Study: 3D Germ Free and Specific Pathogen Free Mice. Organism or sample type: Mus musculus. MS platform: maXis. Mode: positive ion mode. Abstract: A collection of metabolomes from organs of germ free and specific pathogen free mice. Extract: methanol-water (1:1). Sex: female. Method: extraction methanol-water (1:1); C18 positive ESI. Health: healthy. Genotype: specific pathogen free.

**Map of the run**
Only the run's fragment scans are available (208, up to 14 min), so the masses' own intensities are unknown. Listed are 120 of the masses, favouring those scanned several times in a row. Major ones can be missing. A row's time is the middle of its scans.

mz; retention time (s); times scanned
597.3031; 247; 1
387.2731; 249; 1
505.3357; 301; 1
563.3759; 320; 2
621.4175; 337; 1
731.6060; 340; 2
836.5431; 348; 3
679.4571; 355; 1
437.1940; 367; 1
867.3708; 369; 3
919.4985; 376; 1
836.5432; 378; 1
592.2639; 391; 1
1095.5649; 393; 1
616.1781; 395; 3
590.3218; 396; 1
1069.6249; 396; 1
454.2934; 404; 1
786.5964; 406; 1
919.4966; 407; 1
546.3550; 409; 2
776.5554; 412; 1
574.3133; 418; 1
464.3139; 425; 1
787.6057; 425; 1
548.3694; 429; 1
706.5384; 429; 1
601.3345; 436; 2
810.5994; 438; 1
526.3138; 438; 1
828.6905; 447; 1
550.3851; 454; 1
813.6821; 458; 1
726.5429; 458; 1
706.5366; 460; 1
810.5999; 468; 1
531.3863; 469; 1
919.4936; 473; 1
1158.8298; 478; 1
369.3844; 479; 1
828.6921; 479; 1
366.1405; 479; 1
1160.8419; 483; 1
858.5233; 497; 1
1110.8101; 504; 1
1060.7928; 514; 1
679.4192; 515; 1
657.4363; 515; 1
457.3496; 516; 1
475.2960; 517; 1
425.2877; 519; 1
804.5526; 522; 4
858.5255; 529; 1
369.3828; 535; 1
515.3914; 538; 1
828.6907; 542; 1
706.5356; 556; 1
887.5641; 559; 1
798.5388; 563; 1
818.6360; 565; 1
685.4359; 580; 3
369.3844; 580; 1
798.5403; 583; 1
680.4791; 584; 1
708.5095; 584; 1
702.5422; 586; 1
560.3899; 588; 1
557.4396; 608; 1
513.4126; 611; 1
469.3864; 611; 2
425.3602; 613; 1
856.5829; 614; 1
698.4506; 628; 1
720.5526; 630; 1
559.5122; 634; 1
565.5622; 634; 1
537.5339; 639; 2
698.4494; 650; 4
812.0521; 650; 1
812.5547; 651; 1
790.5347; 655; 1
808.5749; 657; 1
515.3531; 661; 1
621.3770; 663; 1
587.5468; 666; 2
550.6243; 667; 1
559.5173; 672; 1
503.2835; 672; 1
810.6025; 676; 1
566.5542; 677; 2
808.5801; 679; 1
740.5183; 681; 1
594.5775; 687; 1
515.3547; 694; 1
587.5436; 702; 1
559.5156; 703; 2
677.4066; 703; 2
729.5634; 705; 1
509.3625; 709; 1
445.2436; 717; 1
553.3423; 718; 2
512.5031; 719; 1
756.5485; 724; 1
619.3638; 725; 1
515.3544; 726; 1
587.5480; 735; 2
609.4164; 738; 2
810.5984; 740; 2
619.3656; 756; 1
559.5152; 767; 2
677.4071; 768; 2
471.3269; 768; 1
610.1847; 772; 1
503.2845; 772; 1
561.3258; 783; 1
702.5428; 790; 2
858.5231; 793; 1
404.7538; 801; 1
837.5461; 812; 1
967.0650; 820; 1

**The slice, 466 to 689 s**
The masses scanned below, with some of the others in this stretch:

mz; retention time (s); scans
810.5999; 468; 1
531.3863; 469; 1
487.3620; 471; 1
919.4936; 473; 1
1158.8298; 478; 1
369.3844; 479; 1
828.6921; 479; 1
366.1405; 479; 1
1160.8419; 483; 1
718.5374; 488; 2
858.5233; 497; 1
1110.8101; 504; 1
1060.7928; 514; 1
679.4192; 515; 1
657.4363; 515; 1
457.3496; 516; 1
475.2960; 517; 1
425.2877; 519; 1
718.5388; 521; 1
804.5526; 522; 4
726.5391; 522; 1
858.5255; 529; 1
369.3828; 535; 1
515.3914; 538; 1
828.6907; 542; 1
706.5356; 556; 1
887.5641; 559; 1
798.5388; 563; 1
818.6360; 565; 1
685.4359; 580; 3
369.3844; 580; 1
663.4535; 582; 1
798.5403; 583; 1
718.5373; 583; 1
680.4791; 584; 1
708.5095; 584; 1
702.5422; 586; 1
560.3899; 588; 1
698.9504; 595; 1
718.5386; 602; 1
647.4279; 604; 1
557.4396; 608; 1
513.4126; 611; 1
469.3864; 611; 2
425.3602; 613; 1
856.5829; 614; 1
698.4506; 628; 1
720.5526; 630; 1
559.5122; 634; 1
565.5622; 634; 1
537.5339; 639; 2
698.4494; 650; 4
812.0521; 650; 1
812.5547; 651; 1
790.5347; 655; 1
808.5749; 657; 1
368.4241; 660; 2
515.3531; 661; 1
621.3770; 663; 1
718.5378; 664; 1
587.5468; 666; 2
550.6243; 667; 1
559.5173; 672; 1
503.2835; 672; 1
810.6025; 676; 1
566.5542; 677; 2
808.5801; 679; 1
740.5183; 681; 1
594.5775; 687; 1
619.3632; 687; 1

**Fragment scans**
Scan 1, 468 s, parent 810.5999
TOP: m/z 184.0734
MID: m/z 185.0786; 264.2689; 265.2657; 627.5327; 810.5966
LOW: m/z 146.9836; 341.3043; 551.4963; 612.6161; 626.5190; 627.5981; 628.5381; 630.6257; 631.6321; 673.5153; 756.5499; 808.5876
Lipid PC 38:4 (C46H84NO8P, [M+H]+); chains and positions are not fixed. Confidence 0.91.
Assigned peaks:
  264.2689 C18H34N+
  627.5327 C41H71O4+
  810.5966 C46H85NO8P+ (precursor)

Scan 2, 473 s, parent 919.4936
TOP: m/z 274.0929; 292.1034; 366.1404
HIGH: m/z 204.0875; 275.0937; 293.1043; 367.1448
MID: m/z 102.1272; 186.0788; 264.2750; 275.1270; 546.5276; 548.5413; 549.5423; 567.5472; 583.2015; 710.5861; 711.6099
By mass alone: 102.1272 C6H16N+. Formula: undetermined. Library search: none.

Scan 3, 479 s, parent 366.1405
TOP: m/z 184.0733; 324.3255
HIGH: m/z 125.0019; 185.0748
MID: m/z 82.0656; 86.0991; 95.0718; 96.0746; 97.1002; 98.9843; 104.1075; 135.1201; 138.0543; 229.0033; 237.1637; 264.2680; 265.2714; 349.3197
By mass alone: 104.1075 C5H14NO+, 97.1002 C7H13+, 82.0656 C5H8N+. Formula: undetermined. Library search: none.

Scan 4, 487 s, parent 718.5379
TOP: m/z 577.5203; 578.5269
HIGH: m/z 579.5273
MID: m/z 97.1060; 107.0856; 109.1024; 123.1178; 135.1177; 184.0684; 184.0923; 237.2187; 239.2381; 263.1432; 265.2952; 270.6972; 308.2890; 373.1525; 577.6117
Ion formula C39H77NO8P+; adduct and structure open. Confidence 1.00.
Assigned peaks:
  107.0856 C8H11+
  123.1178 C9H15+
  135.1177 C10H15+
  239.2381 C16H31O+
  263.1432 C19H19O+
  577.5203 C37H69O4+
  578.5269 C33H73NO4P+

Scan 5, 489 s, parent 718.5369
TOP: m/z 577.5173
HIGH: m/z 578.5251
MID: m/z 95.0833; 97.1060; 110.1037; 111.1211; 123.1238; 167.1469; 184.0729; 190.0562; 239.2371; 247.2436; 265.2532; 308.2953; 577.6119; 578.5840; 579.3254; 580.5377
Ion formula C39H77NO8P+; adduct and structure open. Confidence 1.00.
Assigned peaks:
  239.2371 C16H31O+
  265.2532 C18H33O+
  308.2953 C20H38NO+
  577.5173 C37H69O4+
  578.5251 C33H73NO4P+
  578.5840 C38H76NO2+

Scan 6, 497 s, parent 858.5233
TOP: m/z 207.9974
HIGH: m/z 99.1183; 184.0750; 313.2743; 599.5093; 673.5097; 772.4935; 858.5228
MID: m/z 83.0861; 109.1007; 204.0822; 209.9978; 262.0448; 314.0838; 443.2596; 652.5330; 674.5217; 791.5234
By mass alone: 109.1007 C8H13+, 83.0861 C6H11+. Formula: undetermined. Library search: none.

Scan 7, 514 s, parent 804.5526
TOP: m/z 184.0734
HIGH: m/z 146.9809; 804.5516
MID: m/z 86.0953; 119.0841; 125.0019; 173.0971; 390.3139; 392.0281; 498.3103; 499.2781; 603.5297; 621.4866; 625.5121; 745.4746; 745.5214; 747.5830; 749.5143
Likely the lipid PC 38:7 (C46H78NO8P, [M+H]+). Confidence 0.74.
Assigned peaks:
  173.0971 C12H13O+
  804.5516 C46H79NO8P+ (precursor)

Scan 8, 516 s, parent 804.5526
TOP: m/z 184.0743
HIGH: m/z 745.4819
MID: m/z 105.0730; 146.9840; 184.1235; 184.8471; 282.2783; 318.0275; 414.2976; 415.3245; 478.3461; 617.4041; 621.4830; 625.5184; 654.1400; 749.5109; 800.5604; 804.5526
Likely the lipid PC 38:7 (C46H78NO8P, [M+H]+). Confidence 0.74.
Assigned peaks:
  146.9840 C4H4O4P+
  282.2783 C18H36NO+
  415.3245 C30H41N+•
  478.3461 C28H49NO3P+
  745.4819 C43H70O8P+
  749.5109 C43H74O8P+
  804.5526 C46H79NO8P+ (precursor)

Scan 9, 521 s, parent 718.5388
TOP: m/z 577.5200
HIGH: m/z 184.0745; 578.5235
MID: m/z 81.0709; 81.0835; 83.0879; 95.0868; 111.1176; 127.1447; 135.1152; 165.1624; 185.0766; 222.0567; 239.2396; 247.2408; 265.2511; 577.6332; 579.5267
Ion formula C39H77NO8P+; adduct and structure open. Confidence 1.00.
Assigned peaks:
  111.1176 C8H15+
  247.2408 C18H31+
  265.2511 C18H33O+
  577.5200 C37H69O4+

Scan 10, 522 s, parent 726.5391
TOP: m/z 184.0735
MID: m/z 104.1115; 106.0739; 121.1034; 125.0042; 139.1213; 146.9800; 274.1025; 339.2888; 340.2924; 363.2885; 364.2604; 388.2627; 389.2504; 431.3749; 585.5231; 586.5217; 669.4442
Ion formula probably C41H77NO7P+. Confidence 0.74.
Assigned peaks:
  339.2888 C21H39O3+
  363.2885 C23H39O3+
  364.2604 C18H39NO4P+
  585.5231 C39H69O3+
  586.5217 C38H68NO3+

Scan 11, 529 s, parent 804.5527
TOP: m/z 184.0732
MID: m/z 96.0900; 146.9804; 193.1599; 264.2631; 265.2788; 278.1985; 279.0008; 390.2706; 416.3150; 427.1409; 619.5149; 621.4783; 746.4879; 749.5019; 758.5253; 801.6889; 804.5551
Likely the lipid PC 38:7 (C46H78NO8P, [M+H]+). Confidence 0.74.
Assigned peaks:
  416.3150 C26H42NO3+
  758.5253 C45H75O7P+•
  804.5551 C46H79NO8P+ (precursor)

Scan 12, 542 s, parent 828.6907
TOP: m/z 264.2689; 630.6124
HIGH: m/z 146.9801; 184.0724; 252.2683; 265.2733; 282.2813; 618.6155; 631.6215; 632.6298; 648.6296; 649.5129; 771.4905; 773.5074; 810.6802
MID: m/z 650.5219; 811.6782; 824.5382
Likely the lipid HexCer 42:1;O3 (C48H93NO9, [M+H]+). Confidence 0.74.
Assigned peaks:
  146.9801 C3HNO6+•
  252.2683 C17H34N+
  264.2689 C18H34N+
  618.6155 C41H80NO2+
  630.6124 C46H78+•
  631.6215 C46H79+
  648.6296 C42H82NO3+
  650.5219 C35H72NO9+
  810.6802 C48H92NO8+

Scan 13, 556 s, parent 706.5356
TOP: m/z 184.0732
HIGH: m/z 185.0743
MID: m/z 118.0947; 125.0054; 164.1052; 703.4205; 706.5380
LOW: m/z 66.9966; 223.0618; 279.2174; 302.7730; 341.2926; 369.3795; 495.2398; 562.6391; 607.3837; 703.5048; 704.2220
PC 30:0, C38H76NO8P, [M+H]+; phosphatidylcholine by its class-specific fragments.

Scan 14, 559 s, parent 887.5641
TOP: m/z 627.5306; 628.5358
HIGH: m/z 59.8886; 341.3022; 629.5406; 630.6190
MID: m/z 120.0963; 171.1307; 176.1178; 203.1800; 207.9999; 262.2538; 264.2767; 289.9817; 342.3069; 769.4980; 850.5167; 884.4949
Ion formula probably C47H84O13P+.

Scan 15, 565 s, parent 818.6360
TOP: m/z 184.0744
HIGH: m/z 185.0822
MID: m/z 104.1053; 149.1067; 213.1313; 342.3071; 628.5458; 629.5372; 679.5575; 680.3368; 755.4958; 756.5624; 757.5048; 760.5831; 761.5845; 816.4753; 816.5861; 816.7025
Ion formula C47H90NNaO6P+; adduct and structure open. Another ion of the same compound would help confirm this. Confidence 0.90.

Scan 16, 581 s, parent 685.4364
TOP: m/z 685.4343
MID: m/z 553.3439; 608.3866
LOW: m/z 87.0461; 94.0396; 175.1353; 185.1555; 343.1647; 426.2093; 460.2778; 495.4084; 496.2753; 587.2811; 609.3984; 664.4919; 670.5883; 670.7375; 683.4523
Ion formula C42H63NaO4P+; adduct and structure open. Another ion of the same compound would help confirm this.

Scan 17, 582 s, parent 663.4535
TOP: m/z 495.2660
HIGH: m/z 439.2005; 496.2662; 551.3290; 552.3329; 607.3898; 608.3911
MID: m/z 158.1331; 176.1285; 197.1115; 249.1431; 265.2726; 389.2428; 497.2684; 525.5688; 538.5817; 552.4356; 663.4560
Tentatively Tris(2,4-di-tert-butylphenyl)phosphate, CC(C)(C)c1ccc(OP(=O)(Oc2ccc(C(C)(C)C)cc2C(C)(C)C)Oc2ccc(C(C)(C)C)cc2C(C)(C)C)c(C(C)(C)C)c1 (C42H63O4P, [M+H]+). Confidence 0.63.
Chance of each structure for C42H63O4P [M+H]+:
  Tris(2,4-di-tert-butylphenyl)phosphate, CC(C)(C)c1ccc(OP(=O)(Oc2ccc(C(C)(C)C)cc2C(C)(C)C)Oc2ccc(C(C)(C)C)cc2C(C)(C)C)c(C(C)(C)C)c1, p=63%
  tris(2,6-ditert-butylphenyl) phosphate, CC(C)(C)c1cccc(C(C)(C)C)c1OP(=O)(Oc1c(C(C)(C)C)cccc1C(C)(C)C)Oc1c(C(C)(C)C)cccc1C(C)(C)C, p=6%
  tris(2,5-ditert-butylphenyl) phosphate, CC(C)(C)c1ccc(C(C)(C)C)c(OP(=O)(Oc2cc(C(C)(C)C)ccc2C(C)(C)C)Oc2cc(C(C)(C)C)ccc2C(C)(C)C)c1, p=3%
  other, p=28%
Assigned peaks:
  495.2660 C30H40O4P+
  551.3290 C34H48O4P+
  552.4356 C40H56O+•
  607.3898 C38H56O4P+
  663.4560 C42H64O4P+ (precursor)

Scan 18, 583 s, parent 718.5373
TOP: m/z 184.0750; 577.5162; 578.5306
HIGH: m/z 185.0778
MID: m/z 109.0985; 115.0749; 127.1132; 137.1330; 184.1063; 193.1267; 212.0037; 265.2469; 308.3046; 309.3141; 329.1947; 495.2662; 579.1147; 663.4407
Ion formula C39H77NO8P+; adduct and structure open. Confidence 0.99.
Assigned peaks:
  115.0749 C6H11O2+
  137.1330 C10H17+
  309.3141 C21H41O+
  577.5162 C37H69O4+
  578.5306 C33H73NO4P+

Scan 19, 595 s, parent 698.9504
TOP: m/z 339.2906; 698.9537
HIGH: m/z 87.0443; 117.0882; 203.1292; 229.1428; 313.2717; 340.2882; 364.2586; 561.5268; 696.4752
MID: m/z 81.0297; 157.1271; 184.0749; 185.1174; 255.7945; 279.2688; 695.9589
By mass alone: 87.0443 C4H7O2+. Formula: undetermined. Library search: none.

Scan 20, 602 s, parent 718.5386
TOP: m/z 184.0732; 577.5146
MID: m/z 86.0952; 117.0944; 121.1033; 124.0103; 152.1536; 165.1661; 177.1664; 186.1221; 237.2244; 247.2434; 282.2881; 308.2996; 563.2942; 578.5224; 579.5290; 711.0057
Ion formula C39H77NO8P+; adduct and structure open.

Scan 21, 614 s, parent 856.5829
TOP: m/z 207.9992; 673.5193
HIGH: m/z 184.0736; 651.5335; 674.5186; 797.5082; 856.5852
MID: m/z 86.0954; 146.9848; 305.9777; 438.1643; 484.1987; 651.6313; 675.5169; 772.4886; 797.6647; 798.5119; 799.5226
A weak lead: PC O-40:7;O, C48H84NO8P, [M+Na]+. Confidence 0.59.
Assigned peaks:
  146.9848 C4H4O4P+
  207.9992 C3H8NNaO6P+
  305.9777 C10H6NNaO7P+
  772.4886 C42H72NNaO8P+
  797.5082 C45H75NaO8P+
  799.5226 C45H77NaO8P+
  856.5852 C48H84NNaO8P+ (precursor)

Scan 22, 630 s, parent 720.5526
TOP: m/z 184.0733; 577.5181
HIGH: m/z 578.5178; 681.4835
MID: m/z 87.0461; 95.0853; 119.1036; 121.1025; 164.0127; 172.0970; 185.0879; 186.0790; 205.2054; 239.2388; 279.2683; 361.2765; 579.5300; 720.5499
Ion formula probably C39H79NO8P+. Confidence 0.85. Likely class: Glycerophospholipids.
Assigned peaks:
  95.0853 C7H11+
  172.0970 C8H14NO3+
  279.2683 C19H35O+
  361.2765 C26H35N+•
  577.5181 C37H69O4+
  720.5499 C39H79NO8P+ (precursor)

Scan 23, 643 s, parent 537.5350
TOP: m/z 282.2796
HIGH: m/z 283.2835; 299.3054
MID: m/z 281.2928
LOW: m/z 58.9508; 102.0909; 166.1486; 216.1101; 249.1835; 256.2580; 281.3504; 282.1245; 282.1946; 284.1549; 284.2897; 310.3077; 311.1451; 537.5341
Ion formula probably C34H69N2O2+. This scan alone may not settle the call. Confidence 0.82.
Chance of each structure for C34H68N2O2 [M+H]+:
  N-[2-(hexadecanoylamino)ethyl]hexadecanamide, CCCCCCCCCCCCCCCC(=O)NCCNC(=O)CCCCCCCCCCCCCCC, p=27%
  2-hexyl-N-[2-(2-hexyldecanoylamino)ethyl]decanamide, CCCCCCCCC(CCCCCC)C(=O)NCCNC(=O)C(CCCCCC)CCCCCCCC, p=5%
  other, p=68%
Assigned peaks:
  282.2796 C18H36NO+
  299.3054 C18H39N2O+
  537.5341 C34H69N2O2+ (precursor)

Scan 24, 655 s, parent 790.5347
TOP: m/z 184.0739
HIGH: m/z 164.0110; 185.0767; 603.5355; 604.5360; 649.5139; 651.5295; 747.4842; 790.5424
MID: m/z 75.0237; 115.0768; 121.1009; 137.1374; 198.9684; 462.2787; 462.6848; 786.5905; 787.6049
Ion formula probably C45H77NO8P+. Confidence 0.74.
Assigned peaks:
  121.1009 C9H13+
  164.0110 C4H7NO4P+
  462.2787 C26H41NO4P+
  603.5355 C39H71O4+
  747.4842 C42H70NO8P+•
  790.5424 C45H77NO8P+ (precursor)

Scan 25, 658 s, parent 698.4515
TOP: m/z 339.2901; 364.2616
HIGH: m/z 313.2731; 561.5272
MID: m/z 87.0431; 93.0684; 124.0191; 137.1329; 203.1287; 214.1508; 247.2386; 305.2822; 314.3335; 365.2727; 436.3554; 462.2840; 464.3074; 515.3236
By mass alone: 137.1329 C10H17+, 87.0431 C4H7O2+. Formula: undetermined. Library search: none.

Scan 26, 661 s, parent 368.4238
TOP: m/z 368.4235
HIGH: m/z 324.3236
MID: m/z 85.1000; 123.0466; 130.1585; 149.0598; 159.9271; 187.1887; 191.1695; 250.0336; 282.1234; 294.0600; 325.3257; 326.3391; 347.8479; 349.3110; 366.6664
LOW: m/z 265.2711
Ion formula probably C25H54N+.

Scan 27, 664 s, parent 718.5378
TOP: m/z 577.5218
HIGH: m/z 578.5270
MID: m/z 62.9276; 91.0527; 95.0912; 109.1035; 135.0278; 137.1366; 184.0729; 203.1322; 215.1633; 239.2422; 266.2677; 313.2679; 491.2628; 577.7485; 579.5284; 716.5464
Ion formula C39H77NO8P+; adduct and structure open. Confidence 1.00.
Assigned peaks:
  215.1633 C12H23O3+
  577.5218 C37H69O4+

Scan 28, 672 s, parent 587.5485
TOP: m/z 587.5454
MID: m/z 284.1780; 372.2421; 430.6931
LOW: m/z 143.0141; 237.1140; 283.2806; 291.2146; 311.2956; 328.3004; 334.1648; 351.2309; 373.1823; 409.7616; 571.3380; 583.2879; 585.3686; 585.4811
Ion formula probably C36H72N2NaO2+. Another ion of the same compound would help confirm this.

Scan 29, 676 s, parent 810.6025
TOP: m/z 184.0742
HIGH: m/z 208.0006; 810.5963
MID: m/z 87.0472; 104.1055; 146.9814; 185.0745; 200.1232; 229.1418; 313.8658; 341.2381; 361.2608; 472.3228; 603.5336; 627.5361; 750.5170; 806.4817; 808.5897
Likely the lipid PC 38:4 (C46H84NO8P, [M+H]+). Confidence 0.74.
Assigned peaks:
  208.0006 C5H7NO6P+
  603.5336 C39H71O4+
  627.5361 C41H71O4+
  750.5170 C43H75O8P+•
  810.5963 C46H85NO8P+ (precursor)

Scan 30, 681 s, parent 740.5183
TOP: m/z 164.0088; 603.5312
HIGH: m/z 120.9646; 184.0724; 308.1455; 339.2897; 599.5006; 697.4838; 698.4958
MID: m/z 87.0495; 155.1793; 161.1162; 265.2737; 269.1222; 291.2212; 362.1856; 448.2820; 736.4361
Ion formula probably C39H76NNaO8P+. Confidence 0.72.
Assigned peaks:
  155.1793 C11H23+
  164.0088 C2H8NNaO4P+
  308.1455 C14H23NNaO5+
  339.2897 C21H39O3+
  599.5006 C37H68NaO4+
  603.5312 C37H72NaO4+

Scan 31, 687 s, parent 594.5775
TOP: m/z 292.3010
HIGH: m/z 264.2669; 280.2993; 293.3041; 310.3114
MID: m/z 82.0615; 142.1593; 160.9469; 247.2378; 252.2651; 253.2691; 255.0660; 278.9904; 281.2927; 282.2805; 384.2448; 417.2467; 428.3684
By mass alone: 142.1593 C9H20N+. Formula candidates: C38H76NO3+ 0.24. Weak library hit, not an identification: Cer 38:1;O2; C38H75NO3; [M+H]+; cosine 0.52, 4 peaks.

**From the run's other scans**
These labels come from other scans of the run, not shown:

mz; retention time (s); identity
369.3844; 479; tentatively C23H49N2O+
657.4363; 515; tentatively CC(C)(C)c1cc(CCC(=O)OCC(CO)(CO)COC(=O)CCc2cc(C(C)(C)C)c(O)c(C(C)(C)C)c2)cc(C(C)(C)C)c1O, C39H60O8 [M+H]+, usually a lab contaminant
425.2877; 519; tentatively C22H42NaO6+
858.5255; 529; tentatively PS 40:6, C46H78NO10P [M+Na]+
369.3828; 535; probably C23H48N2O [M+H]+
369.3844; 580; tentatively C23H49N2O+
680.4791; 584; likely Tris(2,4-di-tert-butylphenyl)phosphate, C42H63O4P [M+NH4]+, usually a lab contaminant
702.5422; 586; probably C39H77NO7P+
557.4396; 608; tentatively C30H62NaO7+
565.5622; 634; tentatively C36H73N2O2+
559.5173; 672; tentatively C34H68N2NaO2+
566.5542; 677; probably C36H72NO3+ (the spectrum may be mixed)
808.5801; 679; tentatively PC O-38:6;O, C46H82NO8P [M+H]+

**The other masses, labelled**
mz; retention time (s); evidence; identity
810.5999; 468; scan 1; PC 38:4, C46H84NO8P [M+H]+
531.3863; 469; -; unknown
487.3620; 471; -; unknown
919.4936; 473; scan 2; unknown
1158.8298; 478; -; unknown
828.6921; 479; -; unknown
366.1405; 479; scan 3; unknown
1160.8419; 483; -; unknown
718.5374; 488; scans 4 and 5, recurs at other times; C39H77NO8P+ (perhaps background, or a peak's tail)
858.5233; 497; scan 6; unknown
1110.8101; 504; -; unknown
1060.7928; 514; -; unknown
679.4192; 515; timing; probably [M+Na]+ of the molecule that gives 657.4363 (C39H60O8), usually a lab contaminant
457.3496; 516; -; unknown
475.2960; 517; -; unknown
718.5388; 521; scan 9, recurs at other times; C39H77NO8P+ (perhaps background, or a peak's tail)
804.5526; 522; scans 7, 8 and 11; likely PC 38:7, C46H78NO8P [M+H]+
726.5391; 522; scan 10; tentatively C41H77NO7P+
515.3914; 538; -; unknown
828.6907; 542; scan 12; likely HexCer 42:1;O3, C48H93NO9 [M+H]+
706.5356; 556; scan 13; PC 30:0, C38H76NO8P [M+H]+
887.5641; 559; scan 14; tentatively C47H84O13P+
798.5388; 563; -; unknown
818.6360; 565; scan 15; probably C47H90NNaO6P+
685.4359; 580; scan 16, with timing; probably [M+Na]+ of the molecule that gives 680.4791 (likely Tris(2,4-di-tert-butylphenyl)phosphate), usually a lab contaminant
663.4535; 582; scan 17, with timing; probably [M+H]+ of the molecule that gives 680.4791 (likely Tris(2,4-di-tert-butylphenyl)phosphate), usually a lab contaminant
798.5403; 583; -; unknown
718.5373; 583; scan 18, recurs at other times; C39H77NO8P+ (perhaps background, or a peak's tail)
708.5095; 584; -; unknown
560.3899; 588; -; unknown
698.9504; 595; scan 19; unknown
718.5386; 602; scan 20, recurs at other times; probably C39H77NO8P+ (perhaps background, or a peak's tail)
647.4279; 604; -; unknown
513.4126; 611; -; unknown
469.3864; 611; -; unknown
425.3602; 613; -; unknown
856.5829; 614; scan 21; tentatively PC O-40:7;O, C48H84NO8P [M+Na]+
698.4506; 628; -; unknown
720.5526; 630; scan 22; tentatively C39H79NO8P+
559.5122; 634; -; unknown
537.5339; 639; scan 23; tentatively C34H69N2O2+
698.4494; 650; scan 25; unknown
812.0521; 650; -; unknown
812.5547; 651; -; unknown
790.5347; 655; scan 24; tentatively C45H77NO8P+
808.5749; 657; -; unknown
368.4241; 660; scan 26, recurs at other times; tentatively C25H54N+ (perhaps background, or a peak's tail)
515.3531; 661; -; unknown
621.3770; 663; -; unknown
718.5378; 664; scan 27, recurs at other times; C39H77NO8P+ (perhaps background, or a peak's tail)
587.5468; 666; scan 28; tentatively C36H72N2NaO2+
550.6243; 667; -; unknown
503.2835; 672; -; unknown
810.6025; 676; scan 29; likely PC 38:4, C46H84NO8P [M+H]+
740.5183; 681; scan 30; tentatively C39H76NNaO8P+
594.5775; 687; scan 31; unknown
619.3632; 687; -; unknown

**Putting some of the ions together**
- At 515 s, 2 masses probably come from one molecule, tentatively CC(C)(C)c1cc(CCC(=O)OCC(CO)(CO)COC(=O)CCc2cc(C(C)(C)C)c(O)c(C(C)(C)C)c2)cc(C(C)(C)C)c1O (C39H60O8), usually a lab contaminant: 657.4363 [M+H]+ and 679.4192 [M+Na]+.
- At 584 s, 3 masses probably come from one molecule, likely Tris(2,4-di-tert-butylphenyl)phosphate (C42H63O4P), usually a lab contaminant: 680.4791 [M+NH4]+, 663.4535 [M+H]+ and 685.4359 [M+Na]+.